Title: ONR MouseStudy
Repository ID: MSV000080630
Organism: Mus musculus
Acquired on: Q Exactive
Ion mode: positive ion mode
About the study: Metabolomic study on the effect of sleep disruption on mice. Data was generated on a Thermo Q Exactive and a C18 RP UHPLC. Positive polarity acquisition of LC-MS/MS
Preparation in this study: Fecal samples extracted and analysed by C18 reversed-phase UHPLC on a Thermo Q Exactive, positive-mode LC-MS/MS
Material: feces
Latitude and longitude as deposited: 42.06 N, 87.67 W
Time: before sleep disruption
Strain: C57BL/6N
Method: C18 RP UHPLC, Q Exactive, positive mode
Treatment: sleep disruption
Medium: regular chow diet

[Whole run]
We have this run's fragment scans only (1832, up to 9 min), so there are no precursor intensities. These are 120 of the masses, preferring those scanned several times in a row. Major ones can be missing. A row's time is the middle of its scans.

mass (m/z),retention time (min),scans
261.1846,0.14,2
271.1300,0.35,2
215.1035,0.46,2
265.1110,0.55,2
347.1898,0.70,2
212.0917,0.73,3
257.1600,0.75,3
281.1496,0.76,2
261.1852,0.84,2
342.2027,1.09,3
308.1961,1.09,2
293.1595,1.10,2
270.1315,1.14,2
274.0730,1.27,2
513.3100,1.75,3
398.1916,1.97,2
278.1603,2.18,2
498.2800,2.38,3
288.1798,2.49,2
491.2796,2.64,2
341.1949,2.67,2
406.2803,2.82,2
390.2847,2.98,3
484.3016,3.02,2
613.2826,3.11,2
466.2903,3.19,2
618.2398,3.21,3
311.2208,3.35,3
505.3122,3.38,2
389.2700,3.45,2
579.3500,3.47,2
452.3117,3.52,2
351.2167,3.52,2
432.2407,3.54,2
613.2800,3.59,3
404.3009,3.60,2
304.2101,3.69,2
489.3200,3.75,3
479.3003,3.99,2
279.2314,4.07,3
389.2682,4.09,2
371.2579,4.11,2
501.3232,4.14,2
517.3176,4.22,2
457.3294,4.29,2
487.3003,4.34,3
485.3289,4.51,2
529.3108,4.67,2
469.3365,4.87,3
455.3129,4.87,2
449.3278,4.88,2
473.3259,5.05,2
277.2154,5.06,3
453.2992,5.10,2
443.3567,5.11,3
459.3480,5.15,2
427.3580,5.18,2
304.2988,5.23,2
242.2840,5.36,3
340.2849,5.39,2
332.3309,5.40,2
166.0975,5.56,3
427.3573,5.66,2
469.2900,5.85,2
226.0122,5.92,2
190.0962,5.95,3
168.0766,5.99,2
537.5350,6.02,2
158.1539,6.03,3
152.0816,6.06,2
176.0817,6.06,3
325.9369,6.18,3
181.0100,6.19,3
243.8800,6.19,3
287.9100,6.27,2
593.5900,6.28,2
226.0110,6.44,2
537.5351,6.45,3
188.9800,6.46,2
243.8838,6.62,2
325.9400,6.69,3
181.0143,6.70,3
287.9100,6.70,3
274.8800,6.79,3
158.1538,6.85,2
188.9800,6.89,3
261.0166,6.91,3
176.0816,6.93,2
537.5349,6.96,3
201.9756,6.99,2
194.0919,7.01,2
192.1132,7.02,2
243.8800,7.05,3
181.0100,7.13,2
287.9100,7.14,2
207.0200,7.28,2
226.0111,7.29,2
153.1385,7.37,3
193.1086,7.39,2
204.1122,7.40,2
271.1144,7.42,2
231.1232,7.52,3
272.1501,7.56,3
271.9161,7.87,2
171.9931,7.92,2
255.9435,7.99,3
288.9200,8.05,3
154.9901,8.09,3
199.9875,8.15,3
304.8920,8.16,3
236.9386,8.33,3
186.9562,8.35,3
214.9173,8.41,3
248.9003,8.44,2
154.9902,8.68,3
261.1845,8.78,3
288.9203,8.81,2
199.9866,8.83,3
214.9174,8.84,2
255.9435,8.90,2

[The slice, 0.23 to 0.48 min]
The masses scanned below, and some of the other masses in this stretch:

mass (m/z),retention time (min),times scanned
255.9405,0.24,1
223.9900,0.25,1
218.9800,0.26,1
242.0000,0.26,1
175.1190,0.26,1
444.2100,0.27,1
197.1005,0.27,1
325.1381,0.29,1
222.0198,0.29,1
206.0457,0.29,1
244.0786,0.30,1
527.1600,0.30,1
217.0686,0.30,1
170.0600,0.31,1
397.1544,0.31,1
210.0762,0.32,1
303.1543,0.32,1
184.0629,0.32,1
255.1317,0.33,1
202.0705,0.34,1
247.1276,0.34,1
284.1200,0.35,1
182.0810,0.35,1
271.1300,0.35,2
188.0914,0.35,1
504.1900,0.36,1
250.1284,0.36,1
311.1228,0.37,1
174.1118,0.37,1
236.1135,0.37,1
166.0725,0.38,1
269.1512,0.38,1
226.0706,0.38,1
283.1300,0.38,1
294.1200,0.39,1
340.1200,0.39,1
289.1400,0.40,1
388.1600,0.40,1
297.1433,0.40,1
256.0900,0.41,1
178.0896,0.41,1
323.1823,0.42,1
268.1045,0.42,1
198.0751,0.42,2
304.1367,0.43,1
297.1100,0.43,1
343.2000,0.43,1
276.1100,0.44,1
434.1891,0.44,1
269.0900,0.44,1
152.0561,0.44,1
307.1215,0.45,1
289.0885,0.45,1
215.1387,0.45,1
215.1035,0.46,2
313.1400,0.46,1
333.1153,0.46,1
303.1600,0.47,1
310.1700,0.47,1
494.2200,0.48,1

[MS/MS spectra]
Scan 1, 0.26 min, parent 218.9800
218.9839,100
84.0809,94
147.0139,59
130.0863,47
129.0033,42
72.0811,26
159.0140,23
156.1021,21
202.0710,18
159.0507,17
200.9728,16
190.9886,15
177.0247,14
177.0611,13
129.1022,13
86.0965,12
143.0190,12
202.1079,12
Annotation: Reads as inorganic or metal-containing ion. A better scan would help confirm this. Confidence 0.78.

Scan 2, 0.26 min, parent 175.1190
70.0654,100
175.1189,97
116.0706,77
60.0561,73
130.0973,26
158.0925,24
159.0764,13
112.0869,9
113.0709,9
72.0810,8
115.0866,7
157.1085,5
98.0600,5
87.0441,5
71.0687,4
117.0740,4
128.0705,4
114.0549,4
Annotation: Neutral formula C6H14N4O2 ([M+H]+); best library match Arginine, SMILES N=C(N)NCCCC(N)C(=O)O. Belongs to Carboxylic acids and derivatives.
Assigned peaks:
- 175.1189 = C6H15N4O2+ (precursor)
- 158.0925 = C6H12N3O2+ (loss of NH3)
- 157.1085 = C6H13N4O+ (loss of H2O)
- 130.0973 = C5H12N3O+ (loss of CH3NO)
- 116.0706 = C5H10NO2+ from *CCCC(N)C(=O)O
- 115.0866 = C5H11N2O+ (loss of CH4N2O)
- 113.0709 = C5H9N2O+ (loss of CH6N2O)
- 112.0869 = C5H10N3+ (loss of CH5NO2)
- 72.0810 = C4H10N+
- 70.0654 = C4H8N+

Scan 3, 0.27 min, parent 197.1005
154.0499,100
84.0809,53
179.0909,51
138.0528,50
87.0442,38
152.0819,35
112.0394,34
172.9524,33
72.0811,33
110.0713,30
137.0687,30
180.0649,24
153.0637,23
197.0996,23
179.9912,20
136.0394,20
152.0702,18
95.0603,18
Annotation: Elutes with scan 2, and together they fit one molecule, C6H14N4O2, as [M+H]+ there and [M+Na]+ here. The ion is then C6H14N4NaO2+.
Assigned peaks:
- 197.0996 = C6H14N4NaO2+ (precursor)
- 179.0909 = C6H12N4NaO+ (loss of H2O)
- 153.0637 = C5H10N2NaO2+ (loss of CH4N2)
- 138.0528 = C5H9NNaO2+ (loss of CH5N3)
- 137.0687 = C5H10N2NaO+ (loss of CH4N2O)
- 112.0394 = C5H6NO2+
- 110.0713 = C5H8N3+
- 95.0603 = C5H7N2+
- 87.0442 = C4H7O2+
- 84.0809 = C5H10N+
- 72.0811 = C4H10N+
Candidates for C6H14N4O2 [M+Na]+, with the chance of each:
- Arginine, NC(N)=NCCCC(N)C(=O)O (0.11)
- none of these (0.89)

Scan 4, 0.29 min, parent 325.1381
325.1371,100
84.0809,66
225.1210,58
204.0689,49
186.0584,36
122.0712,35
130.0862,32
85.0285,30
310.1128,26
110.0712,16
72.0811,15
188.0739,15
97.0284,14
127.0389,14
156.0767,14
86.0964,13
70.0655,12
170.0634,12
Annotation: Tentatively Mycosporine glutaminol, COC1=C(NC(CO)CCC(N)=O)CC(O)(CO)CC1=O or a related isomer (C13H22N2O6, [M+Na]+). Another ion of the same compound would help confirm this. Confidence 0.69.
Assigned peaks:
- 325.1371 = C13H22N2NaO6+ (precursor)
- 310.1128 = C12H19N2NaO6+•
- 225.1210 = C9H18N2NaO3+
- 130.0862 = C6H12NO2+
- 127.0389 = C6H7O3+
- 97.0284 = C5H5O2+
- 86.0964 = C5H12N+
- 85.0285 = C4H5O2+
- 84.0809 = C5H10N+
- 72.0811 = C4H10N+
- 70.0655 = C4H8N+

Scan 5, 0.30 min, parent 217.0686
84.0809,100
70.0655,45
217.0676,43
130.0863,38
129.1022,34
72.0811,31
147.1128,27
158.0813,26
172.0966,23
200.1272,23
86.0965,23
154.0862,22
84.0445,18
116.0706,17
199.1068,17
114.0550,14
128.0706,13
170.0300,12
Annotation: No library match. No confident formula. Fragments with one fitting formula: 114.0550 C5H8NO2+, 84.0445 C4H6NO+, 70.0655 C4H8N+. Commonly read as 84.0445 (glutamate or glutamine fragment), 70.0655 (proline immonium), though other structures fit.

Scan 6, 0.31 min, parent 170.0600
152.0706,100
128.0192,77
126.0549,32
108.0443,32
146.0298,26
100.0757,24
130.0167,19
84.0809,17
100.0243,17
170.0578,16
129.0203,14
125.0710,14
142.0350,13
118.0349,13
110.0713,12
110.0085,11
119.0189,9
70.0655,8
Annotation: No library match. No confident formula.

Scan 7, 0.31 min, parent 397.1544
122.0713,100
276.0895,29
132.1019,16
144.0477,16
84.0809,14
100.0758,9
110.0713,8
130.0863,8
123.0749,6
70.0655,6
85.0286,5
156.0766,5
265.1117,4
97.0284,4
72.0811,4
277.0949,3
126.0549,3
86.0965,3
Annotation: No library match. No confident formula. Fragments with one fitting formula: 85.0286 C4H5O2+, 84.0809 C5H10N+, 70.0655 C4H8N+.

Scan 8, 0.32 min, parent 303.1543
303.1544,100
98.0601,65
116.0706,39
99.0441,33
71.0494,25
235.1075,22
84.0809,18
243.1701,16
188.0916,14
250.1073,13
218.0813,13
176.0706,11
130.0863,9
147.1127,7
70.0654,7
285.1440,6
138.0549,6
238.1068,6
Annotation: Appears at about the same time as scan 4, and together they fit one molecule, C13H22N2O6, as [M+Na]+ there and [M+H]+ here. Tentatively Mycosporine glutaminol, COC1=C(NC(CO)CCC(N)=O)CC(O)(CO)CC1=O (C13H22N2O6, [M+H]+). Confidence 0.61. Class: Carboxylic acids and derivatives.
Assigned peaks:
- 303.1544 = C13H23N2O6+ (precursor)
- 285.1440 = C13H21N2O5+ (loss of H2O)
- 250.1073 = C13H16NO4+ (loss of 2 H2O + NH3)
- 238.1068 = C12H16NO4+
- 235.1075 = C12H15N2O3+
- 218.0813 = C12H12NO3+
- 188.0916 = C8H14NO4+
- 176.0706 = C10H10NO2+
- 147.1127 = C6H15N2O2+
- 138.0549 = C7H8NO2+
- 130.0863 = C6H12NO2+
- 116.0706 = C5H10NO2+
- 99.0441 = C5H7O2+
- 98.0601 = C5H8NO+
- 84.0809 = C5H10N+
- 71.0494 = C4H7O+
- 70.0654 = C4H8N+
Candidates for C13H22N2O6 [M+H]+, with the chance of each:
- Mycosporine glutaminol, COC1=C(NC(CO)CCC(N)=O)CC(O)(CO)CC1=O (0.61)
- Mycosporine-ornithine, COC1=C(NCCCC(N)C(=O)O)CC(O)(CO)CC1=O (0.07)
- none of these (0.32)

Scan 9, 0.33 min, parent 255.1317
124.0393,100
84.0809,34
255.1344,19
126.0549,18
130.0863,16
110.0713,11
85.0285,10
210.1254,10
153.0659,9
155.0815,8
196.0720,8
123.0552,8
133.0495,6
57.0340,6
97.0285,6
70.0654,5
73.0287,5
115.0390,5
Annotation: Likely formula C10H20N2O4 ([M+Na]+, ion C10H20N2NaO4+). Another ion of the same compound would help confirm this. Confidence 0.75.
Assigned peaks:
- 255.1344 = C10H20N2NaO4+ (precursor)
- 155.0815 = C7H11N2O2+
- 153.0659 = C7H9N2O2+
- 133.0495 = C5H9O4+
- 130.0863 = C6H12NO2+
- 126.0549 = C6H8NO2+
- 124.0393 = C6H6NO2+
- 123.0552 = C6H7N2O+
- 115.0390 = C5H7O3+
- 97.0285 = C5H5O2+
- 85.0285 = C4H5O2+
- 84.0809 = C5H10N+
- 73.0287 = C3H5O2+
- 70.0654 = C4H8N+
- 57.0340 = C3H5O+

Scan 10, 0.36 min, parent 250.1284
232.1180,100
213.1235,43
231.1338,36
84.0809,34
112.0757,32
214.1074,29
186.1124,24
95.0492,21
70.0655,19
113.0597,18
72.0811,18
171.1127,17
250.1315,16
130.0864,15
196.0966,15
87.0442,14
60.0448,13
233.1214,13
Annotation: Likely formula C10H19NO6 ([M+H]+, ion C10H20NO6+). Confidence 0.83.
Assigned peaks:
- 250.1315 = C10H20NO6+ (precursor)
- 232.1180 = C10H18NO5+ (loss of H2O)
- 214.1074 = C10H16NO4+ (loss of 2 H2O)
- 196.0966 = C10H14NO3+ (loss of 3 H2O)
- 186.1124 = C9H16NO3+ (loss of CH2O2 + H2O)
- 130.0864 = C6H12NO2+
- 113.0597 = C6H9O2+
- 112.0757 = C6H10NO+
- 95.0492 = C6H7O+
- 87.0442 = C4H7O2+
- 84.0809 = C5H10N+
- 72.0811 = C4H10N+
- 70.0655 = C4H8N+
- 60.0448 = C2H6NO+

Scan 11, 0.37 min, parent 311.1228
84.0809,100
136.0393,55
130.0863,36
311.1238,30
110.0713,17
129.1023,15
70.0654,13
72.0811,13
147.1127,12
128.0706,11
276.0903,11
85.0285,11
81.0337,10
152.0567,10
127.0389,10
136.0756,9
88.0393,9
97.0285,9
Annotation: Tentative composition C14H19N2O6+. Confidence 0.57.
Assigned peaks:
- 311.1238 = C14H19N2O6+ (precursor)
- 147.1127 = C6H15N2O2+
- 136.0756 = C8H10NO+
- 136.0393 = C7H6NO2+
- 130.0863 = C6H12NO2+
- 129.1023 = C6H13N2O+
- 128.0706 = C6H10NO2+
- 127.0389 = C6H7O3+
- 97.0285 = C5H5O2+
- 88.0393 = C3H6NO2+
- 85.0285 = C4H5O2+
- 84.0809 = C5H10N+
- 81.0337 = C5H5O+
- 72.0811 = C4H10N+
- 70.0654 = C4H8N+

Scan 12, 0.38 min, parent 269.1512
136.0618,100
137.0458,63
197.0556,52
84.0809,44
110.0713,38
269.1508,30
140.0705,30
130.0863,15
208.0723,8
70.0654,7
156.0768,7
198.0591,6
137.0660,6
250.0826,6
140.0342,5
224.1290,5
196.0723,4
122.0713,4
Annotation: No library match. No confident formula. Fragments with one fitting formula: 140.0342 C6H6NO3+, 84.0809 C5H10N+, 70.0654 C4H8N+. Commonly read as 84.0809 (lysine or pipecolate immonium), though other structures fit.

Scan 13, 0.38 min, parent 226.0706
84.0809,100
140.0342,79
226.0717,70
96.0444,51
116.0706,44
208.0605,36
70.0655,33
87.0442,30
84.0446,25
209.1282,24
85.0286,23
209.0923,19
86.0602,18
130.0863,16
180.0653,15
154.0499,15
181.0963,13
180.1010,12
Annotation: Likely formula C10H11NO5 ([M+H]+, ion C10H12NO5+). Confidence 0.80.
Assigned peaks:
- 226.0717 = C10H12NO5+ (precursor)
- 208.0605 = C10H10NO4+ (loss of H2O)
- 180.0653 = C9H10NO3+ (loss of CH2O2)
- 154.0499 = C7H8NO3+ (loss of C3H4O2)
- 140.0342 = C6H6NO3+ (loss of C4H6O2)
- 96.0444 = C5H6NO+
- 87.0442 = C4H7O2+
- 86.0602 = C4H8NO+
- 85.0286 = C4H5O2+
- 84.0446 = C4H6NO+
- 70.0655 = C4H8N+

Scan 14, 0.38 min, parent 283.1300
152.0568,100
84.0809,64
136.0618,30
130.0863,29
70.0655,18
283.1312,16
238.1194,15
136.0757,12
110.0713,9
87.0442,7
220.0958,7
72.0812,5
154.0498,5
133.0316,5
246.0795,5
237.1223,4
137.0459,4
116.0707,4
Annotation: Tentative composition C13H19N2O5+.

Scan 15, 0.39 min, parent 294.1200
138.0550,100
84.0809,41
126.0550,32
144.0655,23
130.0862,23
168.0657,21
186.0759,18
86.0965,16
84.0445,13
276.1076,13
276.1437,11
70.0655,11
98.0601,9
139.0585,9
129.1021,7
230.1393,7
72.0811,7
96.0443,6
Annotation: Tentatively N-Acetylmuramic Acid, CC(=O)NC1C(O)OC(CO)C(O)C1OC(C)C(=O)O (C11H19NO8, [M+H]+). Confidence 0.60. Class: Organooxygen compounds.
Assigned peaks:
- 276.1076 = C11H18NO7+ (loss of H2O)
- 186.0759 = C8H12NO4+
- 168.0657 = C8H10NO3+
- 144.0655 = C6H10NO3+
- 138.0550 = C7H8NO2+
- 130.0862 = C6H12NO2+
- 126.0550 = C6H8NO2+
- 98.0601 = C5H8NO+
- 96.0443 = C5H6NO+
- 86.0965 = C5H12N+
- 84.0809 = C5H10N+
- 84.0445 = C4H6NO+
- 72.0811 = C4H10N+
- 70.0655 = C4H8N+
Candidates for C11H19NO8 [M+H]+, with the chance of each:
- N-Acetylmuramic Acid, CC(=O)NC1C(O)OC(CO)C(O)C1OC(C)C(=O)O (0.67)
- none of these (0.33)

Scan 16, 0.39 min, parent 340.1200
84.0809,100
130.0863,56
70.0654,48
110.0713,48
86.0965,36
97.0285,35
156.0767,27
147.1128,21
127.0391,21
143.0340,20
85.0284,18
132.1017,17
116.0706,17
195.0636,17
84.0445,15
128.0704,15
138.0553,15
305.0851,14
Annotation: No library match. No confident formula. Fragments with one fitting formula: 116.0706 C5H10NO2+, 86.0965 C5H12N+, 85.0284 C4H5O2+, 84.0809 C5H10N+, 84.0445 C4H6NO+, 70.0654 C4H8N+. Commonly read as 86.0965 (leucine or isoleucine immonium), 84.0809 (lysine or pipecolate immonium), 84.0445 (glutamate or glutamine fragment), though other structures fit.

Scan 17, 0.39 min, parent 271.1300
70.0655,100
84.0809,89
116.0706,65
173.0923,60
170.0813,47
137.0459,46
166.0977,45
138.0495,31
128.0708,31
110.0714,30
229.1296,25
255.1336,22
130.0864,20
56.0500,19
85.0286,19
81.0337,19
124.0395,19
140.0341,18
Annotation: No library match. Candidate ion formulas, none certain: C12H19N2O5+ 0.51. The first would be C12H18N2O5 as [M+H]+. Assuming C12H19N2O5+: peaks explained: 173.0923 C7H13N2O3+, 170.0813 C8H12NO3+, 140.0341 C6H6NO3+, 130.0864 C6H12NO2+, 128.0708 C6H10NO2+, 124.0395 C6H6NO2+, 116.0706 C5H10NO2+, 85.0286 C4H5O2+, 84.0809 C5H10N+, 81.0337 C5H5O+, 70.0655 C4H8N+, 56.0500 C3H6N+.

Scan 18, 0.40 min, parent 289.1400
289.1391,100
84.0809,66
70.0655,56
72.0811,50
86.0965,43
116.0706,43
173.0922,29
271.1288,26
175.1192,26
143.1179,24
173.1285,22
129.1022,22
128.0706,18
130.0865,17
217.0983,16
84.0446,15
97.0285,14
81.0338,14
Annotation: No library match. Candidate ion formulas, none certain: C12H21N2O6+ 0.87. The first would be C12H20N2O6 as [M+H]+. Assuming C12H21N2O6+: fragment formulas: 271.1288 C12H19N2O5+, 217.0983 C12H13N2O2+, 173.1285 C8H17N2O2+, 173.0922 C7H13N2O3+, 143.1179 C7H15N2O+, 130.0865 C6H12NO2+, 129.1022 C6H13N2O+, 128.0706 C6H10NO2+, 116.0706 C5H10NO2+, 97.0285 C5H5O2+, 86.0965 C5H12N+, 84.0809 C5H10N+, 84.0446 C4H6NO+, 81.0338 C5H5O+, 72.0811 C4H10N+, 70.0655 C4H8N+. Neutral losses: H2O to 271.1288.

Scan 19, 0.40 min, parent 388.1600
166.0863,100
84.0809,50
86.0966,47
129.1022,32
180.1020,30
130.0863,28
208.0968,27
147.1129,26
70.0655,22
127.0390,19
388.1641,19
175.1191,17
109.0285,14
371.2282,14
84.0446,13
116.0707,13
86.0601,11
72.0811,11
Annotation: Likely formula C17H25NO9 ([M+H]+, ion C17H26NO9+). A better scan would help confirm this. Confidence 0.75.
Assigned peaks:
- 388.1641 = C17H26NO9+ (precursor)
- 208.0968 = C11H14NO3+
- 180.1020 = C10H14NO2+
- 166.0863 = C9H12NO2+
- 130.0863 = C6H12NO2+
- 127.0390 = C6H7O3+
- 116.0707 = C5H10NO2+
- 109.0285 = C6H5O2+
- 86.0966 = C5H12N+
- 86.0601 = C4H8NO+
- 84.0809 = C5H10N+
- 84.0446 = C4H6NO+
- 72.0811 = C4H10N+
- 70.0655 = C4H8N+

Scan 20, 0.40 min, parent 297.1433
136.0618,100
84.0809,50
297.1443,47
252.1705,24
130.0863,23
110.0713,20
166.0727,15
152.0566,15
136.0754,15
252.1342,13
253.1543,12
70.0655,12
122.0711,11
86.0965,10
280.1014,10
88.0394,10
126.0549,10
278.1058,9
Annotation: Likely formula C14H20N2O5 ([M+H]+, ion C14H21N2O5+).

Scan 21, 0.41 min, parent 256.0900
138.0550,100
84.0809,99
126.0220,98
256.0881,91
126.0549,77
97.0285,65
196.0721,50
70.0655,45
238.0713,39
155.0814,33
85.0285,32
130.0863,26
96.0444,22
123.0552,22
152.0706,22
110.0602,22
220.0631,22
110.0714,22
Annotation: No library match. No confident formula. Fragments with one fitting formula: 85.0285 C4H5O2+, 70.0655 C4H8N+. Commonly read as 70.0655 (proline immonium), though other structures fit.

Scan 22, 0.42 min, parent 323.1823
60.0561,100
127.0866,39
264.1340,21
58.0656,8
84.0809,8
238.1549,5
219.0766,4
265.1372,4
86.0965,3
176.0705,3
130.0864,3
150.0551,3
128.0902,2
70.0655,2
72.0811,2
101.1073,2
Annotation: Tentative composition C14H23N6O3+. Confidence 0.58.
Assigned peaks:
- 264.1340 = C13H18N3O3+ (loss of CH5N3)
- 238.1549 = C12H20N3O2+ (loss of C2H3N3O)
- 127.0866 = C6H11N2O+
- 84.0809 = C5H10N+
- 58.0656 = C3H8N+

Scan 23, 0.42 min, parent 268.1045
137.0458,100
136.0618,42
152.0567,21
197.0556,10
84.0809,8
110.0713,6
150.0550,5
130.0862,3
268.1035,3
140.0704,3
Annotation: Likely Adenosine, Nc1ncnc2c1ncn2C1OC(CO)C(O)C1O (C10H13N5O4, [M+H]+). Confidence 0.77. Class: Purine nucleosides.
Assigned peaks:
- 268.1035 = C10H14N5O4+ (precursor)
- 197.0556 = C8H9N2O4+ (loss of C2H5N3)
- 152.0567 = C5H6N5O+
- 150.0550 = C8H8NO2+
- 137.0458 = C5H5N4O+
- 136.0618 = C5H6N5+ protonated adenine
- 110.0713 = C5H8N3+
- 84.0809 = C5H10N+
Candidates for C10H13N5O4 [M+H]+, with the chance of each:
- Adenosine, Nc1ncnc2c1ncn2C1OC(CO)C(O)C1O (0.77)
- none of these (0.23)

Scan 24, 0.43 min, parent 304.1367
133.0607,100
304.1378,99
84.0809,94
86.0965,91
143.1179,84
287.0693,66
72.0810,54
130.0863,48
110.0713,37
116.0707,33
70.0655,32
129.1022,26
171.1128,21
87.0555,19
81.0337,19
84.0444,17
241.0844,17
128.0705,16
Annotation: Tentative composition C13H22NO7+. Confidence 0.53.
Assigned peaks:
- 304.1378 = C13H22NO7+ (precursor)
- 130.0863 = C6H12NO2+
- 128.0705 = C6H10NO2+
- 116.0707 = C5H10NO2+
- 86.0965 = C5H12N+
- 84.0809 = C5H10N+
- 84.0444 = C4H6NO+
- 81.0337 = C5H5O+
- 72.0810 = C4H10N+
- 70.0655 = C4H8N+

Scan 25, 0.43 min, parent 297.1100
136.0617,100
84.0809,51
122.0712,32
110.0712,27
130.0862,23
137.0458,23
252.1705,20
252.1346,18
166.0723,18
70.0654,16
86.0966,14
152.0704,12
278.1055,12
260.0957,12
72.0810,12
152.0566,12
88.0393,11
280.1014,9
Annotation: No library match. No confident formula. Fragments with one fitting formula: 88.0393 C3H6NO2+, 86.0966 C5H12N+, 84.0809 C5H10N+, 72.0810 C4H10N+, 70.0654 C4H8N+. Commonly read as 84.0809 (lysine or pipecolate immonium), 70.0654 (proline immonium), though other structures fit.

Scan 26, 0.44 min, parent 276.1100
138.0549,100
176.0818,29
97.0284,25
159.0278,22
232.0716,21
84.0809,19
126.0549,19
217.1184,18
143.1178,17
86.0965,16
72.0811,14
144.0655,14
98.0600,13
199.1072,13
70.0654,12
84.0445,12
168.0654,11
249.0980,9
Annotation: Elutes with scan 15, and the two masses fit one molecule, C11H19NO8, as [M+H]+ there and [M+H-H2O]+ here. From this scan alone: Tentative composition C12H19KN3O2+. Another ion of the same compound would help confirm this. Confidence 0.74.
Assigned peaks:
- 176.0818 = C9H10N3O+
- 143.1178 = C7H15N2O+
- 138.0549 = C7H8NO2+
- 126.0549 = C6H8NO2+
- 98.0600 = C5H8NO+
- 97.0284 = C5H5O2+
- 86.0965 = C5H12N+
- 84.0809 = C5H10N+
- 84.0445 = C4H6NO+
- 72.0811 = C4H10N+
- 70.0654 = C4H8N+

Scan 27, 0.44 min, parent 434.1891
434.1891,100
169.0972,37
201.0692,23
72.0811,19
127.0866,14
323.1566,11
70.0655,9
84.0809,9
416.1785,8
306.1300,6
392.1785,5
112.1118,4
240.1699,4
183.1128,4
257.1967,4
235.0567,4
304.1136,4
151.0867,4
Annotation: Likely formula C17H31N5O4S2 ([M+H]+, ion C17H32N5O4S2+). Confidence 0.86. Class: Carboxylic acids and derivatives.
Assigned peaks:
- 434.1891 = C17H32N5O4S2+ (precursor)
- 416.1785 = C17H30N5O3S2+ (loss of H2O)
- 392.1785 = C15H30N5O3S2+ (loss of C2H2O)
- 323.1566 = C12H27N4O2S2+
- 306.1300 = C12H24N3O2S2+
- 304.1136 = C12H22N3O2S2+
- 257.1967 = C12H25N4O2+
- 240.1699 = C12H22N3O2+
- 183.1128 = C9H15N2O2+
- 169.0972 = C8H13N2O2+
- 151.0867 = C8H11N2O+
- 127.0866 = C6H11N2O+
- 112.1118 = C7H14N+
- 84.0809 = C5H10N+
- 72.0811 = C4H10N+
- 70.0655 = C4H8N+

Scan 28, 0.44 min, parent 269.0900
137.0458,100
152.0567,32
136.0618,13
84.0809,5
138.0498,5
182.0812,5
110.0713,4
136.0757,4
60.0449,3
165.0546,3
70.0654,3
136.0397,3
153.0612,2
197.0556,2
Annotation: Tentatively Inosine, O=c1nc[nH]c2c1ncn2C1OC(CO)C(O)C1O (C10H12N4O5, [M+H]+). Confidence 0.68. Class: Purine nucleosides.
Assigned peaks:
- 182.0812 = C9H12NO3+ (loss of CHN3O2)
- 137.0458 = C5H5N4O+
- 84.0809 = C5H10N+
Candidates for C10H12N4O5 [M+H]+, with the chance of each:
- Inosine, O=c1nc[nH]c2c1ncn2C1OC(CO)C(O)C1O (0.68)
- Allopurinol riboside, OCC1OC(n2ncc3c(O)ncnc32)C(O)C1O (0.04)
- none of these (0.28)

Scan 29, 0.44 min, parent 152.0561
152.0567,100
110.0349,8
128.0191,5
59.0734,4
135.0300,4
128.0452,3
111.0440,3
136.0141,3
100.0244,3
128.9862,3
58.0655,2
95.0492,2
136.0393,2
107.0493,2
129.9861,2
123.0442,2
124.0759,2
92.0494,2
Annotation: Tentative composition C4H10NO5+. May be an in-source fragment.

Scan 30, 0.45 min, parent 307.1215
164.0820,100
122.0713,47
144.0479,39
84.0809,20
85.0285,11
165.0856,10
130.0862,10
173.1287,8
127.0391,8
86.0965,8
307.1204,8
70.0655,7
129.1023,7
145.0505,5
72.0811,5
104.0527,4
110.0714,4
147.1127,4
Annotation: Likely formula C14H19N4O2S ([M]+, ion C14H19N4O2S+). Confidence 0.86.
Assigned peaks:
- 307.1204 = C14H19N4O2S+ (precursor)
- 164.0820 = C8H10N3O+
- 144.0479 = C6H10NOS+
- 130.0862 = C6H12NO2+
- 129.1023 = C6H13N2O+
- 122.0713 = C6H8N3+
- 104.0527 = C4H10NS+
- 86.0965 = C5H12N+
- 85.0285 = C4H5O2+
- 84.0809 = C5H10N+
- 72.0811 = C4H10N+
- 70.0655 = C4H8N+
Candidates for C14H19N4O2S [M]+, with the chance of each:
- CC(=O)Nc1nc(C)ncc1C[n+]1csc(CCO)c1C (in silico) (0.16)
- CC(=O)OCCc1sc[n+](Cc2cnc(C)nc2N)c1C (0.08)
- CC(=O)Nc1ccc(C[n+]2csc(CCO)c2C)c(N)n1 (0.05)
- none of these (0.71)

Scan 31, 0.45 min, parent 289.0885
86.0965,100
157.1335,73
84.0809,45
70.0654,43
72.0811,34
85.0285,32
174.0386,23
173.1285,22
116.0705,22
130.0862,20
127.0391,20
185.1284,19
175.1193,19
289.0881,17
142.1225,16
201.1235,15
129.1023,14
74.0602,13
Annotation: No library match. No confident formula. Fragments with one fitting formula: 86.0965 C5H12N+, 85.0285 C4H5O2+, 84.0809 C5H10N+, 74.0602 C3H8NO+, 72.0811 C4H10N+, 70.0654 C4H8N+. Commonly read as 86.0965 (leucine or isoleucine immonium), 84.0809 (lysine or pipecolate immonium), 70.0654 (proline immonium), though other structures fit.

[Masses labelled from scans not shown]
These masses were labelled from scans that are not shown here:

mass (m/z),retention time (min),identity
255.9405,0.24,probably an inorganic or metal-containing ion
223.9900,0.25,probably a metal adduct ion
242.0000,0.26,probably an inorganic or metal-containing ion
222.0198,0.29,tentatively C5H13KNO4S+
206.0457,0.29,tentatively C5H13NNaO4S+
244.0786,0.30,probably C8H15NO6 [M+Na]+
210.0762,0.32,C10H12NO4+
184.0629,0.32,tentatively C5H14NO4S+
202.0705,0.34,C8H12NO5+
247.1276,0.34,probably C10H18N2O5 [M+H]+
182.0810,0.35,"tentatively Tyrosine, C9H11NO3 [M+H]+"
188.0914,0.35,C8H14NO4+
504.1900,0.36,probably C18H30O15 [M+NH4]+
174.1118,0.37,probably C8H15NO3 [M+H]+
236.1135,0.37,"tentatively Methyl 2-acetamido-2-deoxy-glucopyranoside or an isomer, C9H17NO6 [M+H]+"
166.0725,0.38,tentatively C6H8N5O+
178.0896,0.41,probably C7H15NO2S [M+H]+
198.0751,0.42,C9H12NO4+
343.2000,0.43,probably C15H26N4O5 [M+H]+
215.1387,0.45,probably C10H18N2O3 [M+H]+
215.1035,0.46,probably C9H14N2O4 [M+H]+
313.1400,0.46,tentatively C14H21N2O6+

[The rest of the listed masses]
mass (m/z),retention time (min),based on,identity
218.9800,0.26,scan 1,probably an inorganic or metal-containing ion
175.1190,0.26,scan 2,"putatively Arginine, C6H14N4O2 [M+H]+"
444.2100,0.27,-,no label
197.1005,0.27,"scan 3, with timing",probably [M+Na]+ of the molecule that gives 175.1190 (putatively Arginine)
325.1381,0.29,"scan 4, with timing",probably [M+Na]+ of the molecule that gives 303.1543 (tentatively Mycosporine glutaminol)
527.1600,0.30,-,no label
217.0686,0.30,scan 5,no label
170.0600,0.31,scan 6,no label
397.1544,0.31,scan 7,no label
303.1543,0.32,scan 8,"tentatively Mycosporine glutaminol, C13H22N2O6 [M+H]+"
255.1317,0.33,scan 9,probably C10H20N2O4 [M+Na]+
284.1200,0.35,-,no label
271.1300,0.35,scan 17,no label
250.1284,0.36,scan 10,probably C10H19NO6 [M+H]+
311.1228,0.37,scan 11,tentatively C14H19N2O6+
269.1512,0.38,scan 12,no label
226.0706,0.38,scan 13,probably C10H11NO5 [M+H]+
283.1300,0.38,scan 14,tentatively C13H19N2O5+
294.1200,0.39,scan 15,"tentatively N-Acetylmuramic Acid, C11H19NO8 [M+H]+"
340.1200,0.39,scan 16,no label
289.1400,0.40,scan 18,no label
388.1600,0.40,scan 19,probably C17H25NO9 [M+H]+
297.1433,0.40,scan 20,probably C14H20N2O5 [M+H]+
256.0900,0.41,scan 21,no label
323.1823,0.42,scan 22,tentatively C14H23N6O3+
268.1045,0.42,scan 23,"likely Adenosine, C10H13N5O4 [M+H]+"
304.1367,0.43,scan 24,tentatively C13H22NO7+
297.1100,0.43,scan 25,no label
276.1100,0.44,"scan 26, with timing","tentatively C12H19KN3O2+, though it may just be [M+H-H2O]+ of the molecule that gives 294.1200 (tentatively N-Acetylmuramic Acid)"
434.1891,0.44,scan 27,probably C17H31N5O4S2 [M+H]+
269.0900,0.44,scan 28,"tentatively Inosine, C10H12N4O5 [M+H]+"
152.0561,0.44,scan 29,tentatively C4H10NO5+
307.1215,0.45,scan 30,probably C14H19N4O2S [M]+
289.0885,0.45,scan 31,no label
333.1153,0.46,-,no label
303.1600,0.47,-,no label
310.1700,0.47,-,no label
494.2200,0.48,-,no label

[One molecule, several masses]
- At 0.26 min, 2 masses probably come from one molecule, putatively Arginine (C6H14N4O2): 175.1190 [M+H]+ and 197.1005 [M+Na]+.
- At 0.32 min, 2 masses probably come from one molecule, tentatively Mycosporine glutaminol (C13H22N2O6): 303.1543 [M+H]+ and 325.1381 [M+Na]+.